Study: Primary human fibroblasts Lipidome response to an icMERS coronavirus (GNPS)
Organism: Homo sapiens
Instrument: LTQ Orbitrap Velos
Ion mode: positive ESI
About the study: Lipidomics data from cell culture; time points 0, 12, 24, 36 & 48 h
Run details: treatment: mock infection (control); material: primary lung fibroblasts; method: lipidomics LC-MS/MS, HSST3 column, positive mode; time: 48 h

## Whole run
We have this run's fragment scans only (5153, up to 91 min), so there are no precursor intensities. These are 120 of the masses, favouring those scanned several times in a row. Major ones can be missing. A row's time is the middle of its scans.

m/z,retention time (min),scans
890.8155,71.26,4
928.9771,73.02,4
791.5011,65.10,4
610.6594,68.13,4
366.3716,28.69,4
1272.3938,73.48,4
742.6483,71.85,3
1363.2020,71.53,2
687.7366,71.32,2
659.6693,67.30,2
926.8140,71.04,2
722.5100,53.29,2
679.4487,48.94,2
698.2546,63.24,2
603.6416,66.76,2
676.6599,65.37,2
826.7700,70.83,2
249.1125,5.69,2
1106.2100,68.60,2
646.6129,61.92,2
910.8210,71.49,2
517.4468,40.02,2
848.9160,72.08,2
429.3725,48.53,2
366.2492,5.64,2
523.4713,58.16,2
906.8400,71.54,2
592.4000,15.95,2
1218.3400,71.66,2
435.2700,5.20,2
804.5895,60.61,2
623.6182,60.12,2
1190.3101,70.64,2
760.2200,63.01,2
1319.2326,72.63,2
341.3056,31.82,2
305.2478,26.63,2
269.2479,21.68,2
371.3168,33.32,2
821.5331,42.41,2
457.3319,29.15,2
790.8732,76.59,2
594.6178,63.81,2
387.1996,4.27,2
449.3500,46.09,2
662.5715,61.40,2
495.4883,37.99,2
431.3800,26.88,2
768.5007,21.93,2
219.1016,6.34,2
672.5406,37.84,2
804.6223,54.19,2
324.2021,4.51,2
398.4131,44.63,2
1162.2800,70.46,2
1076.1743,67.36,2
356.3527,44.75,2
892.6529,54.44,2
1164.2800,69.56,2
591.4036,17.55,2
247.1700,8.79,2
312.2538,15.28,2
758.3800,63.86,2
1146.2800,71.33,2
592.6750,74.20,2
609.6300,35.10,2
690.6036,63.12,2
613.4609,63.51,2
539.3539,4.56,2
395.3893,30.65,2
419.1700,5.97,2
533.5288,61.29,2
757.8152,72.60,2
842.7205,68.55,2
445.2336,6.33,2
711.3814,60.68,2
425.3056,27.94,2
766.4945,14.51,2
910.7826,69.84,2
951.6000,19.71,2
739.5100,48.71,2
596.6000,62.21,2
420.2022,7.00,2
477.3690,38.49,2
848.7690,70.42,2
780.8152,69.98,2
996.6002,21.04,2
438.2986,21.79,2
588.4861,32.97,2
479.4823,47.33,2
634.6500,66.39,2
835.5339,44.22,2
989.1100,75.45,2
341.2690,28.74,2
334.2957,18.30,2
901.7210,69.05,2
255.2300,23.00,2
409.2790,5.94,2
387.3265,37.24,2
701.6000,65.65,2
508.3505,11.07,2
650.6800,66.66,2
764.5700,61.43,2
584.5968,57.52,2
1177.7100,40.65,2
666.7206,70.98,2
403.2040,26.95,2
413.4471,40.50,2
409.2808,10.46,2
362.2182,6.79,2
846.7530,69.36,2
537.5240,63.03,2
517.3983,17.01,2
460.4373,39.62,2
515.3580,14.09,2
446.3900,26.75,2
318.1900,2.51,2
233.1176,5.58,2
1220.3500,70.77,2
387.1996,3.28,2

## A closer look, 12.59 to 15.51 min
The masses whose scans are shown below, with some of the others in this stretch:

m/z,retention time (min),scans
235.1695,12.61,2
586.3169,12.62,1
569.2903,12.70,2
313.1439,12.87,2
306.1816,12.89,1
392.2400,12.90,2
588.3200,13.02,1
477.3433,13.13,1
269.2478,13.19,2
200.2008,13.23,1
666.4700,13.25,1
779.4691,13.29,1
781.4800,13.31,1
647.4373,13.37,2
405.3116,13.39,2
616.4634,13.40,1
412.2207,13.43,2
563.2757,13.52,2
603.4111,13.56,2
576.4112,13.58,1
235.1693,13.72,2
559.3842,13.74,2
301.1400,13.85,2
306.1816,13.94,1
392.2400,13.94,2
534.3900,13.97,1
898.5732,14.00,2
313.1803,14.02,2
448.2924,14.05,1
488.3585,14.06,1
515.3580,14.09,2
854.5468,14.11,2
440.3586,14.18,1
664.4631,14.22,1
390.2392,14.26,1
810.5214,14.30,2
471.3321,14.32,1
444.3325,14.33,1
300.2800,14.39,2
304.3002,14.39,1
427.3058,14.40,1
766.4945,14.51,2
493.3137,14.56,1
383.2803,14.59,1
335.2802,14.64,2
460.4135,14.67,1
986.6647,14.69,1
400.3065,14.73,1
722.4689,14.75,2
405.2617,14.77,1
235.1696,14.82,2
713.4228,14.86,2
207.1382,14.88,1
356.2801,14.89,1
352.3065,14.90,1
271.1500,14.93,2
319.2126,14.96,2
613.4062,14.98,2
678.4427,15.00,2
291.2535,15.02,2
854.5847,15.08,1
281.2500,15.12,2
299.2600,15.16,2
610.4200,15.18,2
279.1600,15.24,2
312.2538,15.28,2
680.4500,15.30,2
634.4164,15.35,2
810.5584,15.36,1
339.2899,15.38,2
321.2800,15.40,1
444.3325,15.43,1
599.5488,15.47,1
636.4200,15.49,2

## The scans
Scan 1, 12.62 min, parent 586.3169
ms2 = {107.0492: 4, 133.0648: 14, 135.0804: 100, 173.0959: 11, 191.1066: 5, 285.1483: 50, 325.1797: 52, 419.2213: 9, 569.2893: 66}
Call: Tentatively CC(C)(c1ccc(O)cc1)c1ccc(OCC(O)COc2ccc(C(C)(C)c3ccc(OCC4CO4)cc3)cc2)cc1 or a related isomer (C36H40O6, [M+NH4]+). Estimated probability 0.50. Class: Benzene and substituted derivatives.
Possible structures for C36H40O6 [M+NH4]+ (probability):
  CC(C)(c1ccc(O)cc1)c1ccc(OCC(O)COc2ccc(C(C)(C)c3ccc(OCC4CO4)cc3)cc2)cc1 22%
  CC1(C)c2ccc(cc2)OCC(O)COc2ccc(cc2)C(C)(C)c2ccc(cc2)OCC(O)COc2ccc1cc2 22%
  not listed 56%
Peak assignments:
  569.2893: C36H41O6+
  419.2213: C27H31O4+
  325.1797: C21H25O3+
  285.1483: C18H21O3+
  191.1066: C12H15O2+
  173.0959: C12H13O+
  135.0804: C9H11O+
  133.0648: C9H9O+
  107.0492: C7H7O+

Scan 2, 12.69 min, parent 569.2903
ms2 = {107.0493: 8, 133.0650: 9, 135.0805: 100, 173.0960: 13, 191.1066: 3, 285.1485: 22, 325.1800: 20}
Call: Comes out with scan 1, and the two masses fit one molecule, C36H40O6, as [M+NH4]+ there and [M+H]+ here. Tentatively CC(C)(c1ccc(O)cc1)c1ccc(OCC(O)COc2ccc(C(C)(C)c3ccc(OCC4CO4)cc3)cc2)cc1 or a related isomer (C36H40O6, [M+H]+). Estimated probability 0.51. Class: Benzene and substituted derivatives.
Peak assignments:
  325.1800: C21H25O3+
  285.1485: C18H21O3+
  173.0960: C12H13O+
  135.0805: C9H11O+
  133.0650: C9H9O+
  107.0493: C7H7O+

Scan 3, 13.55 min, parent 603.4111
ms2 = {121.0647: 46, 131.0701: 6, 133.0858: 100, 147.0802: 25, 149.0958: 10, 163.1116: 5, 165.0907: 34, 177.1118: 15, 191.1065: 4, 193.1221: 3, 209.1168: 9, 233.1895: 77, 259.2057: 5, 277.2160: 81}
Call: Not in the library, but it fragments like Nonoxynol-9 (CCCCCCCCCc1ccc(OCCOCCOCCOCCOCCOCCOCCOCCOCCO)cc1) offset by -14.0157 = -CH2. Likely C32H58O10, observed as [M+H]+. Probably one CH2 fewer (demethylated form or lower homolog); the site is not known. The link is tentative.
Peak assignments:
  277.2160: C18H29O2+
  233.1895: C16H25O+
  209.1168: C12H17O3+
  177.1118: C8H17O4+
  165.0907: C10H13O2+
  147.0802: C10H11O+
  133.0858: C6H13O3+
  121.0647: C8H9O+

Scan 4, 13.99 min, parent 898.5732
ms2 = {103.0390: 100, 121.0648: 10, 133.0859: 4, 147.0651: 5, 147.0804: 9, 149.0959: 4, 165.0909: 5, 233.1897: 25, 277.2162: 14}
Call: Likely formula C44H80O17 ([M+NH4]+, ion C44H84NO17+). Estimated probability 0.97.
Possible structures for C44H80O17 [M+NH4]+ (probability):
  CCCCCCCCc1ccc(OCCOCCOCCOCCOCCOCCOCCOCCOCCOCCOCCOCCOCCOCCOCC(=O)O)cc1 23%
  CC(C)(C)CC(C)(C)c1ccc(OCCOCCOCCOCCOCCOCCOCCOCCOCCOCCOCCOCCOCCOCCOCC(=O)O)cc1 (in silico) 9%
  not listed 68%
Peak assignments:
  277.2162: C18H29O2+
  233.1897: C16H25O+
  165.0909: C10H13O2+
  147.0804: C10H11O+
  147.0651: C6H11O4+
  133.0859: C6H13O3+
  121.0648: C8H9O+
  103.0390: C4H7O3+

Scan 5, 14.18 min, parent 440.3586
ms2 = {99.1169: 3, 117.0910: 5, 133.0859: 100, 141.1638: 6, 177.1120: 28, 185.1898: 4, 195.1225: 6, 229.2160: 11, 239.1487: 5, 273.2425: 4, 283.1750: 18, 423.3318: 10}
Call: Tentatively CCCCCCCCCCOCCOCCOCCOCCOCCOCCO or a related isomer (C22H46O7, [M+NH4]+). Estimated probability 0.52. Class: Organooxygen compounds.
Possible structures for C22H46O7 [M+NH4]+ (probability):
  CCCCCCCCCCOCCOCCOCCOCCOCCOCCO 40%
  CC(C)CCCCCCCOCCOCCOCCOCCOCCOCCO 5%
  not listed 55%
Peak assignments:
  423.3318: C22H47O7+
  283.1750: C12H27O7+
  239.1487: C10H23O6+
  229.2160: C14H29O2+
  195.1225: C8H19O5+
  177.1120: C8H17O4+
  141.1638: C10H21+
  133.0859: C6H13O3+
  117.0910: C6H13O2+

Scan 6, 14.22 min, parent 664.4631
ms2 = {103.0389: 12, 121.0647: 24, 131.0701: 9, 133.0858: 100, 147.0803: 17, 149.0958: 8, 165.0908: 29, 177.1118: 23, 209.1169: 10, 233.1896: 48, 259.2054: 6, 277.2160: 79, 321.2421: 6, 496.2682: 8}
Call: Tentatively Oxtoxynol-10, CC(C)(C)CC(C)(C)c1ccc(OCCOCCOCCOCCOCCOCCOCCOCCOCCOCCO)cc1 or a related isomer (C34H62O11, [M+NH4]+). Estimated probability 0.51. Class: Benzene and substituted derivatives.
Possible structures for C34H62O11 [M+NH4]+ (probability):
  Oxtoxynol-10, CC(C)(C)CC(C)(C)c1ccc(OCCOCCOCCOCCOCCOCCOCCOCCOCCOCCO)cc1 29%
  CCCCCCCCc1ccc(OCCOCCOCCOCCOCCOCCOCCOCCOCCOCCO)cc1 9%
  CCCCCC(C)(C)c1ccc(OCCOCCOCCOCCOCCOCCOCCOCCOCCOCCO)cc1 3%
  not listed 59%
Peak assignments:
  321.2421: C20H33O3+
  277.2160: C18H29O2+
  259.2054: C18H27O+
  233.1896: C16H25O+
  209.1169: C12H17O3+
  177.1118: C8H17O4+
  165.0908: C10H13O2+
  149.0958: C10H13O+
  147.0803: C10H11O+
  133.0858: C6H13O3+
  131.0701: C6H11O3+
  121.0647: C8H9O+
  103.0389: C4H7O3+

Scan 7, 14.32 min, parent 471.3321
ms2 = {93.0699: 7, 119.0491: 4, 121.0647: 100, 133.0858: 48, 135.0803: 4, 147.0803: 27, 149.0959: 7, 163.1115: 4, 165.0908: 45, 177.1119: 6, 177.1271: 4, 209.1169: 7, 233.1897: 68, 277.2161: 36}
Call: Tentatively CC(C)(C)CC(C)(C)c1ccc(OCCOCCOCCOCCOCCOCCO)cc1 or a related isomer (C26H46O7, [M+H]+). Estimated probability 0.52. Class: Benzene and substituted derivatives.
Possible structures for C26H46O7 [M+H]+ (probability):
  CC(C)(C)CC(C)(C)c1ccc(OCCOCCOCCOCCOCCOCCO)cc1 48%
  not listed 52%
Peak assignments:
  277.2161: C18H29O2+
  233.1897: C16H25O+
  209.1169: C12H17O3+
  177.1271: C12H17O+
  165.0908: C10H13O2+
  149.0959: C10H13O+
  147.0803: C10H11O+
  121.0647: C8H9O+
  93.0699: C7H9+

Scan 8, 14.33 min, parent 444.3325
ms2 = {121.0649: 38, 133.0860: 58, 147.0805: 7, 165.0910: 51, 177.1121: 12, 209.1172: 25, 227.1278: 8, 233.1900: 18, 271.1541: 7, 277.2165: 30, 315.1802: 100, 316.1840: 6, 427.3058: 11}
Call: Tentatively CC(C)(C)CC(C)(C)c1ccc(OCCOCCOCCOCCOCCO)cc1 (C24H42O6, [M+NH4]+). Estimated probability 0.58.
Possible structures for C24H42O6 [M+NH4]+ (probability):
  CC(C)(C)CC(C)(C)c1ccc(OCCOCCOCCOCCOCCO)cc1 58%
  CCCCCC(C)(C)c1ccc(OCCOCCOCCOCCOCCO)cc1 4%
  not listed 38%
Peak assignments:
  427.3058: C24H43O6+
  315.1802: C16H27O6+
  271.1541: C14H23O5+
  233.1900: C16H25O+
  227.1278: C12H19O4+
  209.1172: C12H17O3+
  165.0910: C10H13O2+
  147.0805: C10H11O+
  121.0649: C8H9O+

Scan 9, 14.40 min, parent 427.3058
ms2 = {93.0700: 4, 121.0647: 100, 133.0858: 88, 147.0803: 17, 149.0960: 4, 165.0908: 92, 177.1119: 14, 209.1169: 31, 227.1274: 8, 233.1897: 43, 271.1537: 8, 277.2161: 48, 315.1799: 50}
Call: Comes out with scan 8, and the two masses fit one molecule, C24H42O6, as [M+NH4]+ there and [M+H]+ here. So this ion is probably C24H43O6+.
Possible structures for C24H42O6 [M+H]+ (probability):
  CC(C)(C)CC(C)(C)c1ccc(OCCOCCOCCOCCOCCO)cc1 52%
  CCCCCC(C)(C)c1ccc(OCCOCCOCCOCCOCCO)cc1 4%
  not listed 44%
Peak assignments:
  315.1799: C16H27O6+
  277.2161: C18H29O2+
  271.1537: C14H23O5+
  233.1897: C16H25O+
  227.1274: C12H19O4+
  209.1169: C12H17O3+
  165.0908: C10H13O2+
  147.0803: C10H11O+
  121.0647: C8H9O+

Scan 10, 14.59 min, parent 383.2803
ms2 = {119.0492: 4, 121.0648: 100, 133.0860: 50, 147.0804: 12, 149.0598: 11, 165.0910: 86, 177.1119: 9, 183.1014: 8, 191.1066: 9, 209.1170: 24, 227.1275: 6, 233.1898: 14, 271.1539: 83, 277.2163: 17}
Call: Likely formula C22H38O5 ([M+H]+, ion C22H39O5+). Estimated probability 1.00. Class: Benzene and substituted derivatives.
Possible structures for C22H38O5 [M+H]+ (probability):
  Triton X-45(n=4), CC(C)(C)CC(C)(C)c1ccc(OCCOCCOCCOCCO)cc1 56%
  not listed 44%
Peak assignments:
  277.2163: C18H29O2+
  271.1539: C14H23O5+
  233.1898: C16H25O+
  227.1275: C12H19O4+
  209.1170: C12H17O3+
  191.1066: C12H15O2+
  183.1014: C10H15O3+
  165.0910: C10H13O2+
  149.0598: C9H9O2+
  147.0804: C10H11O+
  121.0648: C8H9O+

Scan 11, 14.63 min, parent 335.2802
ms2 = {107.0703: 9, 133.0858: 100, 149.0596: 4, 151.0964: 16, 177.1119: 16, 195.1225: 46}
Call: Likely formula C18H38O5 ([M+H]+, ion C18H39O5+). Estimated probability 0.98. Class: Organooxygen compounds.
Possible structures for C18H38O5 [M+H]+ (probability):
  2-[2-[2-(2-decoxyethoxy)ethoxy]ethoxy]ethanol, CCCCCCCCCCOCCOCCOCCOCCO 51%
  2-[2-[2-[2-(8-methylnonoxy)ethoxy]ethoxy]ethoxy]ethanol, CC(C)CCCCCCCOCCOCCOCCOCCO 5%
  not listed 44%
Peak assignments:
  195.1225: C8H19O5+
  151.0964: C6H15O4+
  107.0703: C4H11O3+

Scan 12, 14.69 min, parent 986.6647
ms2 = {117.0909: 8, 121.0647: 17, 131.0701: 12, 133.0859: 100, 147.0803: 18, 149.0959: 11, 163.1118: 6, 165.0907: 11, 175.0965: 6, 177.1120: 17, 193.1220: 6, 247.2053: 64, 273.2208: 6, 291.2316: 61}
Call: Tentatively CCCCCCCCCc1ccc(OCCOCCOCCOCCOCCOCCOCCOCCOCCOCCOCCOCCOCCOCCOCCOCCOCCO)cc1 or a related isomer (C49H92O18, [M+NH4]+). Estimated probability 0.51.
Possible structures for C49H92O18 [M+NH4]+ (probability):
  CCCCCCCCCc1ccc(OCCOCCOCCOCCOCCOCCOCCOCCOCCOCCOCCOCCOCCOCCOCCOCCOCCO)cc1 36%
  not listed 64%
Peak assignments:
  291.2316: C19H31O2+
  273.2208: C19H29O+
  247.2053: C17H27O+
  193.1220: C12H17O2+
  177.1120: C8H17O4+
  175.0965: C8H15O4+
  165.0907: C10H13O2+
  163.1118: C11H15O+
  149.0959: C10H13O+
  147.0803: C10H11O+
  133.0859: C6H13O3+
  131.0701: C6H11O3+
  121.0647: C8H9O+
  117.0909: C6H13O2+

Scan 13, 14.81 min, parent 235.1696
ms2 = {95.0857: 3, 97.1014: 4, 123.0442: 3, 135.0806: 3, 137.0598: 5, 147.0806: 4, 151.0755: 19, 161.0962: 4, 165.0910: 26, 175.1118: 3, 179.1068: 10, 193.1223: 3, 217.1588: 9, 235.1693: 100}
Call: Likely formula C15H22O2 ([M+H]+, ion C15H23O2+). Estimated probability 0.97. Class: Organooxygen compounds.
Peak assignments:
  235.1693: C15H23O2+ precursor
  217.1588: C15H21O+
  193.1223: C12H17O2+
  179.1068: C11H15O2+
  175.1118: C12H15O+
  165.0910: C10H13O2+
  161.0962: C11H13O+
  151.0755: C9H11O2+
  147.0806: C10H11O+
  137.0598: C8H9O2+
  135.0806: C9H11O+
  123.0442: C7H7O2+
  97.1014: C7H13+
  95.0857: C7H11+

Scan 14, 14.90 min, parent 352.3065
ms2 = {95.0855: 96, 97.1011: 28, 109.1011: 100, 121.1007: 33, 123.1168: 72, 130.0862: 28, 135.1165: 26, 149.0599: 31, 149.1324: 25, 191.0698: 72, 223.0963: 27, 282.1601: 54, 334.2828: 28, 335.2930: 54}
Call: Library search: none. No confident formula. Low-mass fragments fit 149.1324 C11H17+, 135.1165 C10H15+, 123.1168 C9H15+, 121.1007 C9H13+, 109.1011 C8H13+, 97.1011 C7H13+, 95.0855 C7H11+.

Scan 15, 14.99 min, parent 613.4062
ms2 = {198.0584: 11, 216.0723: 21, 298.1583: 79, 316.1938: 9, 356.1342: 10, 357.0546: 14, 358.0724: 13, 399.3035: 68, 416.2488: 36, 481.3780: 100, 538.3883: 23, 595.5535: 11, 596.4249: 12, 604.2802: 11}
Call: Likely formula C32H56N2O9 ([M+H]+, ion C32H57N2O9+). A better scan would help confirm this. Estimated probability 0.72.
Peak assignments:
  538.3883: C31H54O7+•
  481.3780: C31H49N2O2+
  416.2488: C20H36N2O7+•
  356.1342: C16H22NO8+
  298.1583: C22H20N+
  216.0723: C5H14NO8+

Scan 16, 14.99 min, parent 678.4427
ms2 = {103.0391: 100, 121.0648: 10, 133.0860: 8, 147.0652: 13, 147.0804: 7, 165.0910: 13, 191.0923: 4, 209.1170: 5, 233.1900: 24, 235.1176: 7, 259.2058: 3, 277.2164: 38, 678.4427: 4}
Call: Likely formula C34H60O12 ([M+NH4]+, ion C34H64NO12+). Estimated probability 0.99.
Possible structures for C34H60O12 [M+NH4]+ (probability):
  CC(C)(C)CC(C)(C)c1ccc(OCCOCCOCCOCCOCCOCCOCCOCCOCCOCC(=O)O)cc1 (in silico) 14%
  CCCCCCCCc1ccc(OCCOCCOCCOCCOCCOCCOCCOCCOCCOCC(=O)O)cc1 14%
  not listed 72%
Peak assignments:
  678.4427: C34H64NO12+ precursor
  277.2164: C18H29O2+
  235.1176: C10H19O6+
  233.1900: C16H25O+
  209.1170: C12H17O3+
  165.0910: C10H13O2+
  147.0804: C10H11O+
  147.0652: C6H11O4+
  133.0860: C6H13O3+
  121.0648: C8H9O+
  103.0391: C4H7O3+

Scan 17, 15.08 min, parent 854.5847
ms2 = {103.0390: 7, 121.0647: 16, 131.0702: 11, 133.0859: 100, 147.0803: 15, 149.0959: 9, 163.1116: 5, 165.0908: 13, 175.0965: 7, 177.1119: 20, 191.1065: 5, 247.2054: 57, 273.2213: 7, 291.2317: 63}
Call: Tentatively CCCCCCCCCc1ccc(OCCOCCOCCOCCOCCOCCOCCOCCOCCOCCOCCOCCOCCOCCO)cc1 or a related isomer (C43H80O15, [M+NH4]+). Estimated probability 0.52. Class: Phenol ethers.
Possible structures for C43H80O15 [M+NH4]+ (probability):
  CCCCCCCCCc1ccc(OCCOCCOCCOCCOCCOCCOCCOCCOCCOCCOCCOCCOCCOCCO)cc1 15%
  CCC(C)CCC(CC)c1ccc(OCCOCCOCCOCCOCCOCCOCCOCCOCCOCCOCCOCCOCCOCCO)cc1 4%
  CCCCCCC(C)(C)c1ccc(OCCOCCOCCOCCOCCOCCOCCOCCOCCOCCOCCOCCOCCOCCO)cc1 3%
  not listed 78%
Peak assignments:
  291.2317: C19H31O2+
  273.2213: C19H29O+
  247.2054: C17H27O+
  191.1065: C12H15O2+
  177.1119: C8H17O4+
  175.0965: C8H15O4+
  165.0908: C10H13O2+
  163.1116: C11H15O+
  149.0959: C10H13O+
  147.0803: C10H11O+
  133.0859: C6H13O3+
  131.0702: C6H11O3+
  121.0647: C8H9O+
  103.0390: C4H7O3+

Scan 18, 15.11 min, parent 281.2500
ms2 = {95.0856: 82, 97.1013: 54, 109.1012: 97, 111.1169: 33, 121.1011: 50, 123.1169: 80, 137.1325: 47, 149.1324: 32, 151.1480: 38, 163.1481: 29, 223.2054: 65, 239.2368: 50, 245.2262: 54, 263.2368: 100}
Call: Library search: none. No confident formula.

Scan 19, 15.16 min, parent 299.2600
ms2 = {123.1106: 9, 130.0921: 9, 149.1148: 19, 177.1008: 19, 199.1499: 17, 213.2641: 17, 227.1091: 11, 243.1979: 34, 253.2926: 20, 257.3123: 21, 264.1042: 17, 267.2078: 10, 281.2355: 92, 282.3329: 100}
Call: Ion formula probably C18H35O3+. A better scan would help confirm this.

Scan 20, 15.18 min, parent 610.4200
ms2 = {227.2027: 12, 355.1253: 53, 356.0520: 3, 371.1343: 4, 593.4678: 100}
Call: Likely siloxane background ion. A better scan would help confirm this. Estimated probability 0.93.

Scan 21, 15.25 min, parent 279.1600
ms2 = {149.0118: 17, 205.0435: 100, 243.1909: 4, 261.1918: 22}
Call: Ion formula probably C16H23O4+. A better scan would help confirm this. Some main peaks are unassigned, so the spectrum may be mixed.

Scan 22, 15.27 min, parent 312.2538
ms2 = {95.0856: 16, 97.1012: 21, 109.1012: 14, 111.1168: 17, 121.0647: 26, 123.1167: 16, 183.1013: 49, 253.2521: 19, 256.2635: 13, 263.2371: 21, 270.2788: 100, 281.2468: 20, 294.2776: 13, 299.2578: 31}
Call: Ion formula probably C18H34NO3+. A better scan would help confirm this. Estimated probability 0.72.
Possible structures for C18H30O3 [M+NH4]+ (probability):
  OPC-8, CCC=CCC1C(=O)CCC1CCCCCCCC(=O)O 11%
  not listed 89%
Peak assignments:
  256.2635: C16H34NO+
  253.2521: C17H33O+
  183.1013: C10H15O3+
  123.1167: C9H15+
  121.0647: C8H9O+
  111.1168: C8H15+
  109.1012: C8H13+
  97.1012: C7H13+
  95.0856: C7H11+

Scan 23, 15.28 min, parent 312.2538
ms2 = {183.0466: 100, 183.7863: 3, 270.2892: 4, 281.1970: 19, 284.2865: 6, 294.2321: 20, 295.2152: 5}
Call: Ion formula probably C18H34NO3+. A better scan would help confirm this. Some main peaks are unassigned, so the spectrum may be mixed.

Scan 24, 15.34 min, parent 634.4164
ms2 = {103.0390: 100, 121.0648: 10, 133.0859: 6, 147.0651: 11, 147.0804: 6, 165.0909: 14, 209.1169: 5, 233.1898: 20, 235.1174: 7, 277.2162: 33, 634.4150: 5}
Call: Likely formula C32H56O11 ([M+NH4]+, ion C32H60NO11+). Estimated probability 0.92.
Possible structures for C32H56O11 [M+NH4]+ (probability):
  CC(C)(C)CC(C)(C)c1ccc(OCCOCCOCCOCCOCCOCCOCCOCCOCC(=O)O)cc1 (in silico) 16%
  CCCCCCCCc1ccc(OCCOCCOCCOCCOCCOCCOCCOCCOCC(=O)O)cc1 7%
  CCCCCCCCc1ccccc1OCCOCCOCCOCCOCCOCCOCCOCCOCC(=O)O 4%
  not listed 73%
Peak assignments:
  634.4150: C32H60NO11+ precursor
  277.2162: C18H29O2+
  235.1174: C10H19O6+
  233.1898: C16H25O+
  209.1169: C12H17O3+
  165.0909: C10H13O2+
  147.0804: C10H11O+
  147.0651: C6H11O4+
  133.0859: C6H13O3+
  121.0648: C8H9O+
  103.0390: C4H7O3+

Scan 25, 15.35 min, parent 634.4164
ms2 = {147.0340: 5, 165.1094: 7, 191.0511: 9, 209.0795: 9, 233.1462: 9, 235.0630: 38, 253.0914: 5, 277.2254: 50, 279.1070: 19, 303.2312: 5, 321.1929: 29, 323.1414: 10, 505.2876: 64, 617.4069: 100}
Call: Ion formula C32H60NO11+; adduct and structure open. A better scan would help confirm this. Estimated probability 0.90.
Peak assignments:
  505.2876: C24H43NO10+•
  323.1414: C24H19O+
  303.2312: C20H31O2+
  279.1070: C11H19O8+
  253.0914: C9H17O8+
  235.0630: C15H9NO2+•
  209.0795: C11H13O4+

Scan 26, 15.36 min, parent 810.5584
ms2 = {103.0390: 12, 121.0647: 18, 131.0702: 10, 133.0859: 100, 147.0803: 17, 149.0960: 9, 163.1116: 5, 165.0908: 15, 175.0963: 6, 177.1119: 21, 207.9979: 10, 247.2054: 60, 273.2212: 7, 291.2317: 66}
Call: Tentatively CCCCCCCCCc1ccc(OCCOCCOCCOCCOCCOCCOCCOCCOCCOCCOCCOCCOCCO)cc1 or a related isomer (C41H76O14, [M+NH4]+). Estimated probability 0.53. Class: Phenol ethers.
Possible structures for C41H76O14 [M+NH4]+ (probability):
  CCCCCCCCCc1ccc(OCCOCCOCCOCCOCCOCCOCCOCCOCCOCCOCCOCCOCCO)cc1 28%
  CCC(C)CCC(CC)c1ccc(OCCOCCOCCOCCOCCOCCOCCOCCOCCOCCOCCOCCOCCO)cc1 6%
  CCCCCCC(C)(C)c1ccc(OCCOCCOCCOCCOCCOCCOCCOCCOCCOCCOCCOCCOCCO)cc1 5%
  CCCCCC(C)(CC)c1ccc(OCCOCCOCCOCCOCCOCCOCCOCCOCCOCCOCCOCCOCCO)cc1 4%
  not listed 57%
Peak assignments:
  291.2317: C19H31O2+
  273.2212: C19H29O+
  247.2054: C17H27O+
  177.1119: C8H17O4+
  175.0963: C8H15O4+
  165.0908: C10H13O2+
  163.1116: C11H15O+
  149.0960: C10H13O+
  147.0803: C10H11O+
  133.0859: C6H13O3+
  131.0702: C6H11O3+
  121.0647: C8H9O+
  103.0390: C4H7O3+

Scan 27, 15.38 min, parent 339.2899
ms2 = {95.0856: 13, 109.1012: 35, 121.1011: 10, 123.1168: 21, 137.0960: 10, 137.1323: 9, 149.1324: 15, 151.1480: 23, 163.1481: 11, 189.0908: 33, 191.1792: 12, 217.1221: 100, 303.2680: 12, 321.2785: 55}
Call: Ion formula C21H39O3+; adduct and structure open. Estimated probability 0.99.
Peak assignments:
  321.2785: C21H37O2+
  303.2680: C21H35O+
  191.1792: C14H23+
  163.1481: C12H19+
  151.1480: C11H19+
  149.1324: C11H17+
  137.1323: C10H17+
  137.0960: C9H13O+
  123.1168: C9H15+
  121.1011: C9H13+
  109.1012: C8H13+
  95.0856: C7H11+

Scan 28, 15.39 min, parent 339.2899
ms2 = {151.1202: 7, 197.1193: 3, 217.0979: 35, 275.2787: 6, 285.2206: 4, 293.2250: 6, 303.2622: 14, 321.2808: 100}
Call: Ion formula C21H39O3+; adduct and structure open. A better scan would help confirm this. Estimated probability 0.97.
Peak assignments:
  321.2808: C21H37O2+

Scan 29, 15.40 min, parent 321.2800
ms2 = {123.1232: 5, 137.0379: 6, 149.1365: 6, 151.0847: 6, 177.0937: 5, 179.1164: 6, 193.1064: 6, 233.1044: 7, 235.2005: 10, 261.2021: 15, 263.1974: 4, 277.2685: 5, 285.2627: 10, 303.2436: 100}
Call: Ion formula probably C21H37O2+. A better scan would help confirm this. Some main peaks are unassigned, so the spectrum may be mixed.

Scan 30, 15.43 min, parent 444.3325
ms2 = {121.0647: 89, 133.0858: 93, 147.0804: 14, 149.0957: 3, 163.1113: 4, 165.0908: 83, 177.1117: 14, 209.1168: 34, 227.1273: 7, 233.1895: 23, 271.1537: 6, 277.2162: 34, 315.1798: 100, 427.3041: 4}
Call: Tentatively CC(C)(C)CC(C)(C)c1ccc(OCCOCCOCCOCCOCCO)cc1 (C24H42O6, [M+NH4]+). Estimated probability 0.58.
Possible structures for C24H42O6 [M+NH4]+ (probability):
  CC(C)(C)CC(C)(C)c1ccc(OCCOCCOCCOCCOCCO)cc1 58%
  CCCCCC(C)(C)c1ccc(OCCOCCOCCOCCOCCO)cc1 4%
  not listed 38%
Peak assignments:
  427.3041: C24H43O6+
  315.1798: C16H27O6+
  271.1537: C14H23O5+
  233.1895: C16H25O+
  227.1273: C12H19O4+
  209.1168: C12H17O3+
  165.0908: C10H13O2+
  147.0804: C10H11O+
  121.0647: C8H9O+

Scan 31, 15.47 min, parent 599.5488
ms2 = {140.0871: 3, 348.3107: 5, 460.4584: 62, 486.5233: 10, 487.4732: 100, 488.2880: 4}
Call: Ion formula probably C35H67N8+. A better scan would help confirm this. Estimated probability 0.78.
Possible structures for C35H66N8 [M+H]+ (probability):
  CC(C)(C)CC(C)(C)Nc1nc2nc(n1)N(C1CC(C)(C)NC(C)(C)C1)CCCCCCN2C1CC(C)(C)NC(C)(C)C1 18%
  Cc1nc(NC2CCCCC2)nc(N(CCCCCCN(C)C2CC(C)(C)NC(C)(C)C2)C2CC(C)(C)NC(C)(C)C2)n1 4%
  not listed 78%
Peak assignments:
  487.4732: C31H59N4+
  348.3107: C20H38N5+

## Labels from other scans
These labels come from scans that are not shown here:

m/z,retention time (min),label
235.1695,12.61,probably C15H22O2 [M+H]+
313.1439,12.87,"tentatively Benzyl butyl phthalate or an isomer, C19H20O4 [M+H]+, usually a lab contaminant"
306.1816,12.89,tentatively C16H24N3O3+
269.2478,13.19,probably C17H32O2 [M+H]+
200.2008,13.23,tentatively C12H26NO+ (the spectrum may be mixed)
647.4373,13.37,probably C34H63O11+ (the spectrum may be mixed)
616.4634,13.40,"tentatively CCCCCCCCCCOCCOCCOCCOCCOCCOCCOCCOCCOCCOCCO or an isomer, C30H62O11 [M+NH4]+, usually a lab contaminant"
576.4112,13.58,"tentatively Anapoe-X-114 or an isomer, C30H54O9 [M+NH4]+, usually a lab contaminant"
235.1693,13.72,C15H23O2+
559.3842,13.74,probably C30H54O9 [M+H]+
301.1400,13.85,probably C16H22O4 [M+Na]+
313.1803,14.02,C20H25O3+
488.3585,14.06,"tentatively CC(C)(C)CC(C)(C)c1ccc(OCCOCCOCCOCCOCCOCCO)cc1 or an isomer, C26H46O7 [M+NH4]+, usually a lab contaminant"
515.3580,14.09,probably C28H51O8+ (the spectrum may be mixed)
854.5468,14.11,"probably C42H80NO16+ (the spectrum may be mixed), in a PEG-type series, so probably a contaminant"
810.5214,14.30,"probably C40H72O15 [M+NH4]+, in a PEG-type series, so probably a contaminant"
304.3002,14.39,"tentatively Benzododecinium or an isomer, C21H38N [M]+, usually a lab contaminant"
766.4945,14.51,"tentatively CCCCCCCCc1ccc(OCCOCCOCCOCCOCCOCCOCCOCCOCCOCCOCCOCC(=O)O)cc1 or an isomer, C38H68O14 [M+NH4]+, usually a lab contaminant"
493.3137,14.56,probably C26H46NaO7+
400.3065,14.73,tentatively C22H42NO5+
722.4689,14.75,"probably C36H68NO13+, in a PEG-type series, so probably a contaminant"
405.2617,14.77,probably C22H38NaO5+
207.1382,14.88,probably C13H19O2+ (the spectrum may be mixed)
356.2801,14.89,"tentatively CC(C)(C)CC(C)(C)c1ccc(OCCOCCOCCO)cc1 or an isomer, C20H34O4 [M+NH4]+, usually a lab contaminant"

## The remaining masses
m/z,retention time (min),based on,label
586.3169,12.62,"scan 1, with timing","probably [M+NH4]+ of the molecule that gives 569.2903 (C36H40O6), usually a lab contaminant"
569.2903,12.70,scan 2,"tentatively CC(C)(c1ccc(O)cc1)c1ccc(OCC(O)COc2ccc(C(C)(C)c3ccc(OCC4CO4)cc3)cc2)cc1 or an isomer, C36H40O6 [M+H]+, usually a lab contaminant"
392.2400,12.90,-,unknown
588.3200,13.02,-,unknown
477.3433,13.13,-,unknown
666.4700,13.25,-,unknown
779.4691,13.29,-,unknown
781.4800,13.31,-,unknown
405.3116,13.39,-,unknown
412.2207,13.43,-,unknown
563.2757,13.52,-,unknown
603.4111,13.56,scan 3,probably C32H58O10 [M+H]+
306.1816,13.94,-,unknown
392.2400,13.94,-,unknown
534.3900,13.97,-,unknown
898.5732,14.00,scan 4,"probably C44H80O17 [M+NH4]+, in a PEG-type series, so probably a contaminant"
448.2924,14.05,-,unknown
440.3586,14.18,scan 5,"tentatively CCCCCCCCCCOCCOCCOCCOCCOCCOCCO or an isomer, C22H46O7 [M+NH4]+, usually a lab contaminant"
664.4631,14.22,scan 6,"tentatively Oxtoxynol-10 or an isomer, C34H62O11 [M+NH4]+, usually a lab contaminant"
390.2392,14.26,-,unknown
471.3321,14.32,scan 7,"tentatively CC(C)(C)CC(C)(C)c1ccc(OCCOCCOCCOCCOCCOCCO)cc1 or an isomer, C26H46O7 [M+H]+, usually a lab contaminant"
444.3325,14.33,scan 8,"tentatively CC(C)(C)CC(C)(C)c1ccc(OCCOCCOCCOCCOCCO)cc1, C24H42O6 [M+NH4]+, usually a lab contaminant"
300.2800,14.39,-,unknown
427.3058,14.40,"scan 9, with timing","probably [M+H]+ of the molecule that gives 444.3325 (tentatively CC(C)(C)CC(C)(C)c1ccc(OCCOCCOCCOCCOCCO)cc1), usually a lab contaminant"
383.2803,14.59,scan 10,probably C22H38O5 [M+H]+
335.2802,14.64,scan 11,probably C18H38O5 [M+H]+
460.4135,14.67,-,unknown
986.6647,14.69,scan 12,"tentatively CCCCCCCCCc1ccc(OCCOCCOCCOCCOCCOCCOCCOCCOCCOCCOCCOCCOCCOCCOCCOCCOCCO)cc1 or an isomer, C49H92O18 [M+NH4]+, usually a lab contaminant"
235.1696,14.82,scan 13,probably C15H22O2 [M+H]+
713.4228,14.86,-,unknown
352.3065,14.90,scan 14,unknown
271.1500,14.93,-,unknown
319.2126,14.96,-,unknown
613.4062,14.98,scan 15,probably C32H56N2O9 [M+H]+
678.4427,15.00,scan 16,"probably C34H60O12 [M+NH4]+, in a PEG-type series, so probably a contaminant"
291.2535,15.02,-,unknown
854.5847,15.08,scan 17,"tentatively CCCCCCCCCc1ccc(OCCOCCOCCOCCOCCOCCOCCOCCOCCOCCOCCOCCOCCOCCO)cc1 or an isomer, C43H80O15 [M+NH4]+, usually a lab contaminant"
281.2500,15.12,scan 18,unknown
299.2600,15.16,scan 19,tentatively C18H35O3+
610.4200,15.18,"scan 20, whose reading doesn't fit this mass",unknown
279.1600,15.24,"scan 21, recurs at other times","tentatively C16H23O4+ (the spectrum may be mixed) (perhaps background, or a peak's tail)"
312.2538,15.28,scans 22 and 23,tentatively C18H34NO3+
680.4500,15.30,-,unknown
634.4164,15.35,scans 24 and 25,"probably C32H56O11 [M+NH4]+, in a PEG-type series, so probably a contaminant"
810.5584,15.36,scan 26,"tentatively CCCCCCCCCc1ccc(OCCOCCOCCOCCOCCOCCOCCOCCOCCOCCOCCOCCOCCO)cc1 or an isomer, C41H76O14 [M+NH4]+, usually a lab contaminant"
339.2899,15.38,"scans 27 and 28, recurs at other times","C21H39O3+ (perhaps background, or a peak's tail)"
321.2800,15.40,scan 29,tentatively C21H37O2+ (the spectrum may be mixed)
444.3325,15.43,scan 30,"tentatively CC(C)(C)CC(C)(C)c1ccc(OCCOCCOCCOCCOCCO)cc1, C24H42O6 [M+NH4]+, usually a lab contaminant"
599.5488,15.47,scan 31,tentatively C35H67N8+
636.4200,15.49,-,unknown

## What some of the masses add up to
- At 12.70 min, 2 masses probably come from one molecule, tentatively CC(C)(c1ccc(O)cc1)c1ccc(OCC(O)COc2ccc(C(C)(C)c3ccc(OCC4CO4)cc3)cc2)cc1 or an isomer (C36H40O6), usually a lab contaminant: 569.2903 [M+H]+ and 586.3169 [M+NH4]+.
- At 14.33 min, 2 masses probably come from one molecule, tentatively CC(C)(C)CC(C)(C)c1ccc(OCCOCCOCCOCCOCCO)cc1 (C24H42O6), usually a lab contaminant: 444.3325 [M+NH4]+ and 427.3058 [M+H]+.